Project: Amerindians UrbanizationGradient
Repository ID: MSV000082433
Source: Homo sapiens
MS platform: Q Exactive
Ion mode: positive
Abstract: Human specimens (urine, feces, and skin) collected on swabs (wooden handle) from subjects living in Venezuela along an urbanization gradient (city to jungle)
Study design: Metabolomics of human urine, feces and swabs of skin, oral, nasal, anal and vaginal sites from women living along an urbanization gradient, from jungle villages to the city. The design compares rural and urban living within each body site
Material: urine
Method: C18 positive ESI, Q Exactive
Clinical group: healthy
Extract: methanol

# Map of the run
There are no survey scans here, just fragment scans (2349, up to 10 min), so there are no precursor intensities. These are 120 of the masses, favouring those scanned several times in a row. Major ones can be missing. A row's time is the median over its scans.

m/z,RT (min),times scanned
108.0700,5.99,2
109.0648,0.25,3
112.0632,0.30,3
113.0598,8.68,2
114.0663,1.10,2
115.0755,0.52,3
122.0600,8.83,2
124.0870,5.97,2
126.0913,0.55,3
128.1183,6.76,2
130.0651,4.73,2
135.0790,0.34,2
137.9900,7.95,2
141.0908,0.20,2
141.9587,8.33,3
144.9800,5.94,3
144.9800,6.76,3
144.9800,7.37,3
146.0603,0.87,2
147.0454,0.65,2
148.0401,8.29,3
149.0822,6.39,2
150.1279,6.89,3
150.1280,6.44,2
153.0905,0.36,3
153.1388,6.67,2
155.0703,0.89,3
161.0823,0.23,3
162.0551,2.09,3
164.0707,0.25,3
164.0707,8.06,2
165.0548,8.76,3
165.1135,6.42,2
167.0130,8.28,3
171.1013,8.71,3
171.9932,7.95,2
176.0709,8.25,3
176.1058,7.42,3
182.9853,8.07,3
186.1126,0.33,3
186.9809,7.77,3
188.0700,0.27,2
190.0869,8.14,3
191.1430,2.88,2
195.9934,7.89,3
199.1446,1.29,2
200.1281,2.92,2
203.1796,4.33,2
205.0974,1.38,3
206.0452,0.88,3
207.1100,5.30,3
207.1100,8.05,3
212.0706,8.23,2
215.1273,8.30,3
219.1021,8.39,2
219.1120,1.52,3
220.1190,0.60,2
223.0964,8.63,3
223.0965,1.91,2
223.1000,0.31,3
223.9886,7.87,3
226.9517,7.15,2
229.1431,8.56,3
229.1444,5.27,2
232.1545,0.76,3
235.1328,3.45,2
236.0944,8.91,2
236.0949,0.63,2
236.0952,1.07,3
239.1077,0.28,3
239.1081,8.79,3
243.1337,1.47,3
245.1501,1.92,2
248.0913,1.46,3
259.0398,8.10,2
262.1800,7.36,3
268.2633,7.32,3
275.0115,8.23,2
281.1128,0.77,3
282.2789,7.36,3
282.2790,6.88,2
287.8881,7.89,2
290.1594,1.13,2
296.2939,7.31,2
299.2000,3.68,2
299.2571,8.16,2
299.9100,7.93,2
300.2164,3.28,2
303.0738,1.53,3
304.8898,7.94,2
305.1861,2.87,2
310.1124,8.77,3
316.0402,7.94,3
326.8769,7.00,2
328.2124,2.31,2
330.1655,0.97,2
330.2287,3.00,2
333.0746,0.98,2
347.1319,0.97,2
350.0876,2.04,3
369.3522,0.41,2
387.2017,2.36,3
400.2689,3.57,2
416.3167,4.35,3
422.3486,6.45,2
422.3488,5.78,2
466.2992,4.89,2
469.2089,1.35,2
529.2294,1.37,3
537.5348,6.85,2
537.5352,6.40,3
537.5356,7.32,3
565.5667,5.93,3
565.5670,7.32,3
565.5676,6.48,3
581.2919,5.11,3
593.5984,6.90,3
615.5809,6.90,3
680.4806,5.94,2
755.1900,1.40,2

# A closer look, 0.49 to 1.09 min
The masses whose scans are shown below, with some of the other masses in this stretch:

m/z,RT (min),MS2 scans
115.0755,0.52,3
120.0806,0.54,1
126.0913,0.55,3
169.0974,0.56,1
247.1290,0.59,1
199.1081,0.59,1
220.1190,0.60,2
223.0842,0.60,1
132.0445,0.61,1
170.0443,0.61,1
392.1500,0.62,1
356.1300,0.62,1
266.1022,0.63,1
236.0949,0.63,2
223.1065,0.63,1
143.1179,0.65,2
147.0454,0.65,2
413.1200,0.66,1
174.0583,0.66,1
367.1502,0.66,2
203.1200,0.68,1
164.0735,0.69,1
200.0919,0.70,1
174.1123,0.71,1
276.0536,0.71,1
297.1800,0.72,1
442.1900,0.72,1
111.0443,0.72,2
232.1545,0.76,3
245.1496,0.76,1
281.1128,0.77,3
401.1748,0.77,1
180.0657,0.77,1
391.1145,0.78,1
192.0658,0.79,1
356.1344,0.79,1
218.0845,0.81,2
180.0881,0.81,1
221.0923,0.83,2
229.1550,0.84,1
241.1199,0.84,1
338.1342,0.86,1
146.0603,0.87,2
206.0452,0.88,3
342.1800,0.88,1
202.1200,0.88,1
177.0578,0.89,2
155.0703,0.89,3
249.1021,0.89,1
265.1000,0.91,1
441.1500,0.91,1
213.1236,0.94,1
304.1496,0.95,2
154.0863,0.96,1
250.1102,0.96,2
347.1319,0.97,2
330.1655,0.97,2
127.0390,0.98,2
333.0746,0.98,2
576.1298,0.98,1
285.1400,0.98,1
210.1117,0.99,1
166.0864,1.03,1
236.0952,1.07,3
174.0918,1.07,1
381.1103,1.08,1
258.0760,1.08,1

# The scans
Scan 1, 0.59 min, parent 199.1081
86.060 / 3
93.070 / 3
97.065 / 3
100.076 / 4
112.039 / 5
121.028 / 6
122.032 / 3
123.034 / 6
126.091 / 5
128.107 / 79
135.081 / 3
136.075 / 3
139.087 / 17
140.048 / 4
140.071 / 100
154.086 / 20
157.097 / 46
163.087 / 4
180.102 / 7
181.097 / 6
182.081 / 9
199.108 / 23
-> C9H15N2O3+; most likely C9H14N2O3 as [M+H]+. No structure assigned.
Peak assignments: 199.108 precursor; 182.081 C9H12NO3+ (loss of NH3); 181.097 C9H13N2O2+ (loss of H2O); 163.087 C9H11N2O+ (loss of 2 H2O); 157.097 C7H13N2O2+ (loss of C2H2O); 154.086 C8H12NO2+ (loss of CH3NO); 140.071 C7H10NO2+ (loss of C2H5NO); 139.087 C7H11N2O+ (loss of C2H4O2); 128.107 C7H14NO+ (loss of C2HNO2); 126.091 C7H12NO+ (loss of C2H3NO2); 121.028 C7H5O2+; 112.039 C5H6NO2+ (loss of C4H9NO); 100.076 C5H10NO+ (loss of C4H5NO2)

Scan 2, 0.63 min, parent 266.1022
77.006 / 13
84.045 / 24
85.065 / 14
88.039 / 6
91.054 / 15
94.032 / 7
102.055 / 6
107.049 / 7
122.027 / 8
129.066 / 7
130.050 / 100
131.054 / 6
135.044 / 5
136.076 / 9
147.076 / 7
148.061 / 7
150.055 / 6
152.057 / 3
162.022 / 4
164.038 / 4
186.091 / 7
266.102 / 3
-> Level 3: related to the [M+H]+ ion of Phenylacetylglutamine, NC(=O)CCC(NC(=O)Cc1ccccc1)C(=O)O, with +O -HN (+0.9840 Da). Likely C13H15NO5, observed as [M+H]+. The scaffold is a hypothesis.
Peak assignments: 266.102 precursor; 148.061 C5H10NO4+ (loss of C8H6O); 136.076 C8H10NO+ (loss of C5H6O4); 130.050 C5H8NO3+ (loss of C8H8O2); 102.055 C4H8NO2+ (loss of C9H8O3); 91.054 C7H7+ (loss of C6H9NO5); 85.065 C5H9O+ (loss of C8H7NO4); 84.045 C4H6NO+ (loss of C9H10O4)

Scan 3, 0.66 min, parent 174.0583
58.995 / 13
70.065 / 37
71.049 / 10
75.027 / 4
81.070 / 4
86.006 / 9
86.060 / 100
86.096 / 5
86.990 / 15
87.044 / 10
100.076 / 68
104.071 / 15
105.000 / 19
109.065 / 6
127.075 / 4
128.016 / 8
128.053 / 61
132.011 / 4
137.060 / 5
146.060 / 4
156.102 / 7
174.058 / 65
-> Ion formula C7H12NO2S+; adduct and structure open.
Peak assignments: 174.058 precursor; 128.053 C6H10NS+ (loss of CH2O2); 128.016 C5H6NOS+ (loss of C2H6O); 109.065 C7H9O+ (loss of H3NOS); 105.000 C3H5O2S+ (loss of C4H7N); 104.071 C4H10NO2+ (loss of C3H2S); 100.076 C5H10NO+ (loss of C2H2OS); 87.044 C4H7O2+ (loss of C3H5NS); 86.990 C3H3OS+ (loss of C4H9NO); 86.096 C5H12N+ (loss of C2O2S); 86.060 C4H8NO+ (loss of C3H4OS); 86.006 C3H4NS+ (loss of C4H8O2); 81.070 C6H9+ (loss of CH3NO2S); 71.049 C4H7O+ (loss of C3H5NOS); 70.065 C4H8N+ (loss of C3H4O2S); 58.995 C2H3S+ (loss of C5H9NO2)

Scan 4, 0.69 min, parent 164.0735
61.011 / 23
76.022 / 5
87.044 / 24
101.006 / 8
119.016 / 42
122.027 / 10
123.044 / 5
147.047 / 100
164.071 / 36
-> Ion formula C6H14NO2S+; adduct and structure open. Class: Carboxylic acids and derivatives.
Peak assignments: 147.047 C6H11O2S+ (loss of NH3); 122.027 C3H8NO2S+ (loss of C3H6); 119.016 C4H7O2S+ (loss of C2H7N); 101.006 C4H5OS+; 87.044 C4H7O2+ (loss of C2H7NS); 76.022 C2H6NS+ (loss of C4H8O2); 61.011 C2H5S+ (loss of C4H9NO2)

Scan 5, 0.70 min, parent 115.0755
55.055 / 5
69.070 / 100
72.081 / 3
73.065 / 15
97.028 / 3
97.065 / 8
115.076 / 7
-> Ion formula C6H11O2+; adduct and structure open. Class: Lactones.
Peak assignments: 115.076 precursor; 97.065 C6H9O+ (loss of H2O); 73.065 C4H9O+ (loss of C2H2O); 69.070 C5H9+ (loss of CH2O2); 55.055 C4H7+ (loss of C2H4O2)

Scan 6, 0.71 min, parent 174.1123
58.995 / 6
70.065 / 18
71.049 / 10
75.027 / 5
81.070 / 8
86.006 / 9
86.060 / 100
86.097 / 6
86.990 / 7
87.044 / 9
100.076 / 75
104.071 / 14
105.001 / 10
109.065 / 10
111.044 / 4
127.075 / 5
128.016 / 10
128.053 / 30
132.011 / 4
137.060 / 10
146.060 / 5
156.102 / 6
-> C8H16NO3+; most likely C8H15NO3 as [M+H]+. No structure assigned.
Peak assignments: 156.102 C8H14NO2+ (loss of H2O); 127.075 C7H11O2+ (loss of CH5NO); 109.065 C7H9O+; 104.071 C4H10NO2+ (loss of C4H6O); 100.076 C5H10NO+ (loss of C3H6O2); 87.044 C4H7O2+ (loss of C4H9NO); 86.097 C5H12N+ (loss of C3H4O3); 86.060 C4H8NO+ (loss of C4H8O2); 81.070 C6H9+ (loss of C2H7NO3); 71.049 C4H7O+ (loss of C4H9NO2); 70.065 C4H8N+ (loss of C4H8O3)

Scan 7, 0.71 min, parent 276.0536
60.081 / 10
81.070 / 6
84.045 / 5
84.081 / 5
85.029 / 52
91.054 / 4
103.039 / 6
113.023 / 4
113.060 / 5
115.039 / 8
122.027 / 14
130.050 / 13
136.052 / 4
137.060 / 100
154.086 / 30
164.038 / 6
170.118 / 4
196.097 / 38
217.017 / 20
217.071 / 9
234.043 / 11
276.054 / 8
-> C10H14NO6S+; most likely C10H13NO6S as [M+H]+. No structure assigned. Class: Organic sulfuric acids and derivatives.
Ranked candidates for C10H13NO6S [M+H]+: CC(=O)NCCc1ccc(O)c(OS(=O)(=O)O)c1 (in silico), p=13%; CC(=O)NCCc1ccc(OS(=O)(=O)O)c(O)c1 (in silico), p=11%; other, p=76%
Peak assignments: 276.054 precursor; 234.043 C8H12NO5S+ (loss of C2H2O); 217.071 C9H13O6+ (loss of CHNS); 217.017 C8H9O5S+ (loss of C2H5NO); 196.097 C10H14NO3+ (loss of SO3); 164.038 C5H10NO3S+ (loss of C5H4O3); 154.086 C8H12NO2+ (loss of C2H2O4S); 137.060 C8H9O2+ (loss of C2H5NO4S); 130.050 C5H8NO3+ (loss of C5H6O3S); 122.027 C3H8NO2S+ (loss of C7H6O4); 115.039 C5H7O3+ (loss of C5H7NO3S); 113.060 C6H9O2+ (loss of C4H5NO4S); 103.039 C4H7O3+ (loss of C6H7NO3S); 85.029 C4H5O2+ (loss of C6H9NO4S); 84.081 C5H10N+ (loss of C5H4O6S); 84.045 C4H6NO+ (loss of C6H8O5S); 81.070 C6H9+ (loss of C4H5NO6S); 60.081 C3H10N+

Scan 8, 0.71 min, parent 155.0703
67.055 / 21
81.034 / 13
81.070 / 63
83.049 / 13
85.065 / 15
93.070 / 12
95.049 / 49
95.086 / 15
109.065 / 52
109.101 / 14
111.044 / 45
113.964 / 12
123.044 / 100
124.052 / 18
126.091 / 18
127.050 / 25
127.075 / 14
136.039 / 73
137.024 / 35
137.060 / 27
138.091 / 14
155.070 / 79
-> C8H11O3+; most likely C8H10O3 as [M+H]+. No structure assigned.
Peak assignments: 155.070 precursor; 137.060 C8H9O2+ (loss of H2O); 127.075 C7H11O2+ (loss of CO); 124.052 C7H8O2+•; 123.044 C7H7O2+ (loss of CH4O); 111.044 C6H7O2+ (loss of C2H4O); 109.065 C7H9O+ (loss of CH2O2); 95.049 C6H7O+ (loss of C2H4O2); 93.070 C7H9+ (loss of CH2O3); 85.065 C5H9O+ (loss of C3H2O2); 83.049 C5H7O+ (loss of C3H4O2); 81.070 C6H9+ (loss of C2H2O3); 81.034 C5H5O+ (loss of C3H6O2); 67.055 C5H7+ (loss of C3H4O3)

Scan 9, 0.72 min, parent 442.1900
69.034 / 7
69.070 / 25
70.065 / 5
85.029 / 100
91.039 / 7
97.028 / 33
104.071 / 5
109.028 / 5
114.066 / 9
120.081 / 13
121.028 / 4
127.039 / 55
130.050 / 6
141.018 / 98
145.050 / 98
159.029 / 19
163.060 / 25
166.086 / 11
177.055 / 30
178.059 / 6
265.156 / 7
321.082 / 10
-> C17H32NO12+; most likely C17H28O12 as [M+NH4]+. No structure assigned.
Peak assignments: 177.055 C10H9O3+; 166.086 C9H12NO2+; 163.060 C6H11O5+; 159.029 C6H7O5+; 145.050 C6H9O4+; 141.018 C6H5O4+; 127.039 C6H7O3+; 121.028 C7H5O2+; 109.028 C6H5O2+; 97.028 C5H5O2+; 91.039 C3H7O3+; 85.029 C4H5O2+; 69.070 C5H9+; 69.034 C4H5O+

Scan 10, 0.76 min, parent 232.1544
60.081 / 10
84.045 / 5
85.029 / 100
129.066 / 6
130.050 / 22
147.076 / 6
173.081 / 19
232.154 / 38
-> Fragments are those of a acylcarnitine. Mass fits CAR 4:0, C11H21NO4, as [M+H]+. Branching and the place of the chain on the backbone are not determined.
Peak assignments: 232.154 precursor; 173.081 C8H13O4+ (loss of C3H9N); 130.050 C5H8NO3+ (loss of C6H14O); 85.029 C4H5O2+ (loss of C7H17NO2); 84.045 C4H6NO+ (loss of C7H16O3); 60.081 C3H10N+ (loss of C8H12O4)

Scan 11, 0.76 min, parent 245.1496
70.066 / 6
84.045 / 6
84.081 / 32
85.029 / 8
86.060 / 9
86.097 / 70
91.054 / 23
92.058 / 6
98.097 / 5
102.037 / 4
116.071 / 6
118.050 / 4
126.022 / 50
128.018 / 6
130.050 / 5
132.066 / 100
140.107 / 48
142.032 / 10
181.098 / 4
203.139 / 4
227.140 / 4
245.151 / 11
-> C11H21N2O4+; most likely C11H20N2O4 as [M+H]+. No structure assigned. Class: Carboxylic acids and derivatives.
Ranked candidates for C11H20N2O4 [M+H]+: CC(C)CC(N)C(=O)N1CC(O)CC1C(=O)O, p=8%; isoleucyl-hydroxyproline, CCC(C)C(N)C(=O)N1CC(O)CC1C(=O)O, p=7%; other, p=85%
Peak assignments: 245.151 precursor; 203.139 C9H19N2O3+ (loss of C2H2O); 140.107 C8H14NO+ (loss of C3H7NO3); 132.066 C5H10NO3+ (loss of C6H11NO); 130.050 C5H8NO3+ (loss of C6H13NO); 118.050 C4H8NO3+ (loss of C7H13NO); 116.071 C5H10NO2+ (loss of C6H11NO2); 98.097 C6H12N+ (loss of C5H9NO4); 91.054 C7H7+; 86.097 C5H12N+ (loss of C6H9NO4); 86.060 C4H8NO+ (loss of C7H13NO3); 85.029 C4H5O2+ (loss of C7H16N2O2); 84.081 C5H10N+ (loss of C6H11NO4); 84.045 C4H6NO+ (loss of C7H15NO3); 70.066 C4H8N+ (loss of C7H13NO4)

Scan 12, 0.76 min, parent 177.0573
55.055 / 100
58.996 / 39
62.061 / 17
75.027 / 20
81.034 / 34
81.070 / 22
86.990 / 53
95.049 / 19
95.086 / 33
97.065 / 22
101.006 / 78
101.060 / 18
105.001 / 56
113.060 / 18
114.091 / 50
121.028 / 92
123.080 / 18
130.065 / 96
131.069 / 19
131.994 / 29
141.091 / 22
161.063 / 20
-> Ion formula C7H13O3S+; adduct and structure open. Possibly formed in the source.
Peak assignments: 113.060 C6H9O2+ (loss of CH4OS); 105.001 C3H5O2S+ (loss of C4H8O); 101.060 C5H9O2+ (loss of C2H4OS); 101.006 C4H5OS+ (loss of C3H8O2); 97.065 C6H9O+ (loss of CH4O2S); 95.086 C7H11+ (loss of H2O3S); 95.049 C6H7O+; 86.990 C3H3OS+ (loss of C4H10O2); 81.070 C6H9+ (loss of CH4O3S); 81.034 C5H5O+; 75.027 C3H7S+ (loss of C4H6O3); 58.996 C2H3S+ (loss of C5H10O3); 55.055 C4H7+ (loss of C3H6O3S)

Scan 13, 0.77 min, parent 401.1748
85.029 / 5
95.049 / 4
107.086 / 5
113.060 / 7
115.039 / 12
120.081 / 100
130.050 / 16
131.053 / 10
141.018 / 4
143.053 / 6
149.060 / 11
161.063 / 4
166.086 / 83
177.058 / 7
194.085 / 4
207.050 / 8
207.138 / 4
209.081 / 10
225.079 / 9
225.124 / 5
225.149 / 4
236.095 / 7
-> Low-mass fragments fit 130.050 C5H8NO3+, 120.081 C8H10N+, 115.039 C5H7O3+, 113.060 C6H9O2+, 107.086 C8H11+. Possible markers: 120.081 (phenylalanine immonium). Tentative formulas, best first: C18H29N2O6S+, score 0.19. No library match.

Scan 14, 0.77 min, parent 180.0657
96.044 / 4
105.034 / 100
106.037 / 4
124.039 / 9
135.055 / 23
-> Ion formula C9H10NO3+; adduct and structure open. Class: Benzene and substituted derivatives.
Peak assignments: 124.039 C6H6NO2+ (loss of C3H4O); 105.034 C7H5O+ (loss of C2H5NO2)

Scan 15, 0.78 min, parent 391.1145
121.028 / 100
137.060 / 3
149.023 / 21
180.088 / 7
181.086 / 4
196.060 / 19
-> Ion formula C18H19N2O8+; adduct and structure open.
Peak assignments: 196.060 C9H10NO4+ (loss of C9H9NO4); 149.023 C8H5O3+; 121.028 C7H5O2+

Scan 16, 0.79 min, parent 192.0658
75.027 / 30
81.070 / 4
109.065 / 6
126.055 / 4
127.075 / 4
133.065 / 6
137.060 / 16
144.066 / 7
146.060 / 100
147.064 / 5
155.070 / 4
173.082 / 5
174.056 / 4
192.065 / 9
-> Tentative composition C10H10NO3+.
Peak assignments: 192.065 precursor; 146.060 C9H8NO+ (loss of CH2O2); 137.060 C8H9O2+ (loss of C2HNO); 133.065 C9H9O+ (loss of CHNO2); 109.065 C7H9O+ (loss of C3HNO2)

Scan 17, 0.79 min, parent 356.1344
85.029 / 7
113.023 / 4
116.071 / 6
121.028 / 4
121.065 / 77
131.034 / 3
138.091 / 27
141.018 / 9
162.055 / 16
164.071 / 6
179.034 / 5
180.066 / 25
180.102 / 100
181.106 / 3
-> C16H22NO8+; most likely C16H21NO8 as [M+H]+. No structure assigned. Class: Organooxygen compounds.
Ranked candidates for C16H21NO8 [M+H]+: CC(=O)NCCc1ccc(OC2OC(C(=O)O)C(O)C(O)C2O)cc1 (in silico), p=21%; other, p=79%
Peak assignments: 180.102 C10H14NO2+ (loss of C6H8O6); 180.066 C9H10NO3+ (loss of C7H12O5); 179.034 C9H7O4+ (loss of C7H15NO4); 164.071 C9H10NO2+ (loss of C7H12O6); 162.055 C9H8NO2+ (loss of C7H14O6); 141.018 C6H5O4+; 138.091 C8H12NO+; 121.065 C8H9O+; 116.071 C5H10NO2+; 85.029 C4H5O2+

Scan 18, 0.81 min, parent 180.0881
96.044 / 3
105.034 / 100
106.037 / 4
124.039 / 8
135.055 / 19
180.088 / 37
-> C7H10N5O+; most likely C7H9N5O as [M+H]+. No structure assigned.

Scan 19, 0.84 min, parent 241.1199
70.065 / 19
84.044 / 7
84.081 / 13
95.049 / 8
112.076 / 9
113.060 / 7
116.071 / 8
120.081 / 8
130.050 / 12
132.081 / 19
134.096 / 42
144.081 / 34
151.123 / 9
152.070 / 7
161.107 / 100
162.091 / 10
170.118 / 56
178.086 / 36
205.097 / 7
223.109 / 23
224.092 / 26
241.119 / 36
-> Ion formula C11H17N2O4+; adduct and structure open.
Peak assignments: 241.119 precursor; 224.092 C11H14NO4+ (loss of NH3); 223.109 C11H15N2O3+ (loss of H2O); 205.097 C11H13N2O2+ (loss of 2 H2O); 178.086 C10H12NO2+ (loss of CH5NO2); 170.118 C9H16NO2+ (loss of C2HNO2); 162.091 C10H12NO+ (loss of CH5NO3); 161.107 C10H13N2+ (loss of CH4O4); 152.070 C8H10NO2+ (loss of C3H7NO2); 151.123 C9H15N2+ (loss of C2H2O4); 144.081 C10H10N+; 134.096 C9H12N+ (loss of C2H5NO4); 132.081 C9H10N+ (loss of C2H7NO4); 130.050 C5H8NO3+ (loss of C6H9NO); 120.081 C8H10N+ (loss of C3H7NO4); 116.071 C5H10NO2+ (loss of C6H7NO2); 113.060 C6H9O2+ (loss of C5H8N2O2); 112.076 C6H10NO+ (loss of C5H7NO3); 95.049 C6H7O+ (loss of C5H10N2O3); 84.081 C5H10N+ (loss of C6H7NO4); 84.044 C4H6NO+ (loss of C7H11NO3); 70.065 C4H8N+ (loss of C7H9NO4)

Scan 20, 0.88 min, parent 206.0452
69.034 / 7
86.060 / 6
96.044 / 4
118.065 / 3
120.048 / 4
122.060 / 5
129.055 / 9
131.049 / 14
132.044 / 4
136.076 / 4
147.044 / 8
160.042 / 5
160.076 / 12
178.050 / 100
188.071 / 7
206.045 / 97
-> C10H8NO4+; most likely C10H7NO4 as [M+H]+. No structure assigned.
Ranked candidates for C10H7NO4 [M+H]+: xanthurenic acid, O=C(O)c1cc(O)c2cccc(O)c2n1, p=21%; (8-hydroxy-4-oxo-1H-quinolin-2-yl) formate, O=COc1cc(=O)c2cccc(O)c2[nH]1, p=5%; other, p=74%
Peak assignments: 206.045 precursor; 178.050 C9H8NO3+ (loss of CO); 147.044 C9H7O2+ (loss of CHNO2); 132.044 C8H6NO+ (loss of C2H2O3); 131.049 C9H7O+ (loss of CHNO3); 122.060 C7H8NO+ (loss of C3O3); 69.034 C4H5O+ (loss of C6H3NO3)

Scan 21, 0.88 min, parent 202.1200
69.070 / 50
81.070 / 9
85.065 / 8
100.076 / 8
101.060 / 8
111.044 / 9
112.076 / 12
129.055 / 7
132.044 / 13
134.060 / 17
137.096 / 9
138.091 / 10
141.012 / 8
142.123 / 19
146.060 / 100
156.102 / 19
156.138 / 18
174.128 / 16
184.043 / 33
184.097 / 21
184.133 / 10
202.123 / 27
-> C13H16NO+; most likely C13H15NO as [M+H]+. No structure assigned.
Peak assignments: 202.123 precursor; 174.128 C12H16N+ (loss of CO); 146.060 C9H8NO+ (loss of C4H8); 138.091 C8H12NO+ (loss of C5H4); 137.096 C9H13O+ (loss of C4H3N); 134.060 C8H8NO+ (loss of C5H8); 132.044 C8H6NO+ (loss of C5H10); 112.076 C6H10NO+ (loss of C7H6); 100.076 C5H10NO+ (loss of C8H6); 85.065 C5H9O+ (loss of C8H7N); 81.070 C6H9+ (loss of C7H7NO); 69.070 C5H9+ (loss of C8H7NO)

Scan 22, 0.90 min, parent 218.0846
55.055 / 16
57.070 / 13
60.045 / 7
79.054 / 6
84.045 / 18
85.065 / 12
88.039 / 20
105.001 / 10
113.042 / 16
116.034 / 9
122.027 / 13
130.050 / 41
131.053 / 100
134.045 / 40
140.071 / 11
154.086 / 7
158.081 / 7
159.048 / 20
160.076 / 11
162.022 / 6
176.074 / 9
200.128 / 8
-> Tentative composition C9H16NO3S+. Class: Carboxylic acids and derivatives.
Peak assignments: 176.074 C7H14NO2S+ (loss of C2H2O); 162.022 C5H8NO3S+ (loss of C4H8); 159.048 C7H11O2S+ (loss of C2H5NO); 158.081 C7H12NO3+ (loss of C2H4S); 154.086 C8H12NO2+ (loss of CH4OS); 140.071 C7H10NO2+ (loss of C2H6OS); 131.053 C6H11OS+ (loss of C3H5NO2); 130.050 C5H8NO3+ (loss of C4H8S); 122.027 C3H8NO2S+ (loss of C6H8O); 116.034 C4H6NO3+ (loss of C5H10S); 113.042 C6H9S+ (loss of C3H7NO3); 105.001 C3H5O2S+ (loss of C6H11NO); 88.039 C3H6NO2+ (loss of C6H10OS); 85.065 C5H9O+ (loss of C4H7NO2S); 84.045 C4H6NO+ (loss of C5H10O2S); 79.054 C6H7+ (loss of C3H9NO3S); 60.045 C2H6NO+ (loss of C7H10O2S); 57.070 C4H9+ (loss of C5H7NO3S); 55.055 C4H7+ (loss of C5H9NO3S)

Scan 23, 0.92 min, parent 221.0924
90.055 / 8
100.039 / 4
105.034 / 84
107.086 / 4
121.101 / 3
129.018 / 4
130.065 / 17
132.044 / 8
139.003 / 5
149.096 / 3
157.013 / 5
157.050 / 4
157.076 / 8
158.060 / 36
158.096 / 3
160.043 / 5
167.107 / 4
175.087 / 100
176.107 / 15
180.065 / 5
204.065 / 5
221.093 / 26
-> Tentatively Oxindolylalanine, NC(CC1C(=O)Nc2ccccc21)C(=O)O (C11H12N2O3, [M+H]+).
Ranked candidates for C11H12N2O3 [M+H]+: Oxindolylalanine, NC(CC1C(=O)Nc2ccccc21)C(=O)O, p=65%; 2-(3-amino-2-oxo-3,4-dihydro-1H-quinolin-4-yl)acetic acid, NC1C(=O)Nc2ccccc2C1CC(=O)O, p=3%; O=C(O)C1CC2c3ccccc3NOC2N1, p=3%; other, p=29%
Peak assignments: 221.093 precursor; 204.065 C11H10NO3+ (loss of NH3); 180.065 C9H10NO3+ (loss of C2H3N); 175.087 C10H11N2O+ (loss of CH2O2); 158.060 C10H8NO+ (loss of CH5NO2); 157.076 C10H9N2+ (loss of CH2O2 + H2O); 132.044 C8H6NO+ (loss of C3H7NO2); 130.065 C9H8N+ (loss of C2H5NO3); 107.086 C8H11+ (loss of C3H2N2O3); 105.034 C7H5O+ (loss of C4H8N2O2); 100.039 C4H6NO2+ (loss of C7H7NO); 90.055 C3H8NO2+ (loss of C8H5NO)

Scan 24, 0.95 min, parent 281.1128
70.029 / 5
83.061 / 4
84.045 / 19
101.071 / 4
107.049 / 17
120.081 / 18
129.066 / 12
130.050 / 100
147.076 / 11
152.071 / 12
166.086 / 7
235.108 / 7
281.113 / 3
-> Level 3: related to FA 9:4 amide of glutamine, with +O -CH2 (+1.9793 Da). That gives C13H16N2O5 ([M+H]+). Treat the relationship as a lead only.
Peak assignments: 281.113 precursor; 235.108 C12H15N2O3+ (loss of CH2O2); 152.071 C8H10NO2+ (loss of C5H7NO3); 147.076 C5H11N2O3+ (loss of C8H6O2); 130.050 C5H8NO3+ (loss of C8H9NO2); 129.066 C5H9N2O2+ (loss of C8H8O3); 120.081 C8H10N+ (loss of C5H7NO5); 107.049 C7H7O+ (loss of C6H10N2O4); 101.071 C4H9N2O+ (loss of C9H8O4); 84.045 C4H6NO+ (loss of C9H11NO4); 83.061 C4H7N2+ (loss of C9H10O5)

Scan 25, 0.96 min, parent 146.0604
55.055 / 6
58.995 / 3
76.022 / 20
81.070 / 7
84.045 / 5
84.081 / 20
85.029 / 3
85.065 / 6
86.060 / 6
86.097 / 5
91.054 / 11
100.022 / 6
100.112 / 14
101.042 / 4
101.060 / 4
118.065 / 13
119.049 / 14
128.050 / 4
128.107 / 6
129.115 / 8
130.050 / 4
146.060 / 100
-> Tentative composition C9H8NO+.

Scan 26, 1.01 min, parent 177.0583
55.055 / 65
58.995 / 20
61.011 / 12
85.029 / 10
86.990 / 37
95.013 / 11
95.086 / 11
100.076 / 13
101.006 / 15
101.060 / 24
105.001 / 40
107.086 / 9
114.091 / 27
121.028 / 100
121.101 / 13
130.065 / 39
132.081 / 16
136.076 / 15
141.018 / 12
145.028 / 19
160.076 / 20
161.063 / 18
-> Tentative composition C7H13O3S+. Possibly formed in the source.

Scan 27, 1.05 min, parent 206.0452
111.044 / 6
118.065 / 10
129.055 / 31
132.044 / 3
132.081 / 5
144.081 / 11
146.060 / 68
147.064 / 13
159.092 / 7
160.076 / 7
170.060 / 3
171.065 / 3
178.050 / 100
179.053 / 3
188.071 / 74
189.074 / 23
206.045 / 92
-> [M+H]+ of C10H7NO4, probably xanthurenic acid, O=C(O)c1cc(O)c2cccc(O)c2n1. Class: Quinolines and derivatives.
Ranked candidates for C10H7NO4 [M+H]+: xanthurenic acid, O=C(O)c1cc(O)c2cccc(O)c2n1, p=73%; other, p=27%
Peak assignments: 206.045 precursor; 178.050 C9H8NO3+ (loss of CO); 118.065 C8H8N+ (loss of C2O4)

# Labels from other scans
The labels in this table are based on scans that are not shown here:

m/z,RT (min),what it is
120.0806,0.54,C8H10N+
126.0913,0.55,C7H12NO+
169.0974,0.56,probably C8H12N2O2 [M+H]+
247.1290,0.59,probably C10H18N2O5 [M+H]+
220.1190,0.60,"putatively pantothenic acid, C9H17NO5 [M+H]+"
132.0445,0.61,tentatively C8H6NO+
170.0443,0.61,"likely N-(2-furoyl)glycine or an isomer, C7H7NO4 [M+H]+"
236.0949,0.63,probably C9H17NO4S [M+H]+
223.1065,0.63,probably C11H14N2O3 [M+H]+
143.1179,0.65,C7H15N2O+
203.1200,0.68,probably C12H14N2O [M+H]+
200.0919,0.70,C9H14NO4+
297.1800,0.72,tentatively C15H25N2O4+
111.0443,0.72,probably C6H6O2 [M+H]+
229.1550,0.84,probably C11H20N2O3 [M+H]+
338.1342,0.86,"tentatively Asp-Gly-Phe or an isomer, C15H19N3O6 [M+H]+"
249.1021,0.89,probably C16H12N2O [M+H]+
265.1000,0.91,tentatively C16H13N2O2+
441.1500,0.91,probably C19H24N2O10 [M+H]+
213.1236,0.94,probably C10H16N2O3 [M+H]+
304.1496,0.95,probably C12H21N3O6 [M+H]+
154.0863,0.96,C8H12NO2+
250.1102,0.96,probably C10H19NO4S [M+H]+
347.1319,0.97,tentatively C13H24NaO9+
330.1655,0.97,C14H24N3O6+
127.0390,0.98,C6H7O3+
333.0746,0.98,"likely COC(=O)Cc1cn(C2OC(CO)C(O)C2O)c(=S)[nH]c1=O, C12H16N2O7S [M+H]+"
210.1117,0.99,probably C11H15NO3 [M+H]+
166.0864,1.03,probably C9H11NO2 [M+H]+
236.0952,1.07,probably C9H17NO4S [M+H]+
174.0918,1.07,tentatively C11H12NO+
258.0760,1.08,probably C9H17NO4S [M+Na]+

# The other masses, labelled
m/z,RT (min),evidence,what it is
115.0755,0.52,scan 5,C6H11O2+
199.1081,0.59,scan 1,probably C9H14N2O3 [M+H]+
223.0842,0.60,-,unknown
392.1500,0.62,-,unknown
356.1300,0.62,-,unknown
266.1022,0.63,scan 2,probably C13H15NO5 [M+H]+
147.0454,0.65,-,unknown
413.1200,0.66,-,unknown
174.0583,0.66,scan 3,C7H12NO2S+
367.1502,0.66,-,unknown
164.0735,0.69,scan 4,C6H14NO2S+
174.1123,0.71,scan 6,probably C8H15NO3 [M+H]+
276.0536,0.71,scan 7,probably C10H13NO6S [M+H]+
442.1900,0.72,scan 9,probably C17H28O12 [M+NH4]+
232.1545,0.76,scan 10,"CAR 4:0, C11H21NO4 [M+H]+"
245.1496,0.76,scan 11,probably C11H20N2O4 [M+H]+
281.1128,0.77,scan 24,probably C13H16N2O5 [M+H]+
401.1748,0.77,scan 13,unknown
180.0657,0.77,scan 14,C9H10NO3+
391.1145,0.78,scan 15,C18H19N2O8+
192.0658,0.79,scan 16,tentatively C10H10NO3+
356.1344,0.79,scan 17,probably C16H21NO8 [M+H]+
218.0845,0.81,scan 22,tentatively C9H16NO3S+
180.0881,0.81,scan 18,probably C7H9N5O [M+H]+
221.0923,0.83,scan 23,"tentatively Oxindolylalanine, C11H12N2O3 [M+H]+"
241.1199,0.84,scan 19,C11H17N2O4+
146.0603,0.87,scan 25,tentatively C9H8NO+
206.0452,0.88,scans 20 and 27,"likely xanthurenic acid, C10H7NO4 [M+H]+"
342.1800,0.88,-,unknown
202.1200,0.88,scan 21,probably C13H15NO [M+H]+
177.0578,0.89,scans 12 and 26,probably C7H13O3S+
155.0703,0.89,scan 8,probably C8H10O3 [M+H]+
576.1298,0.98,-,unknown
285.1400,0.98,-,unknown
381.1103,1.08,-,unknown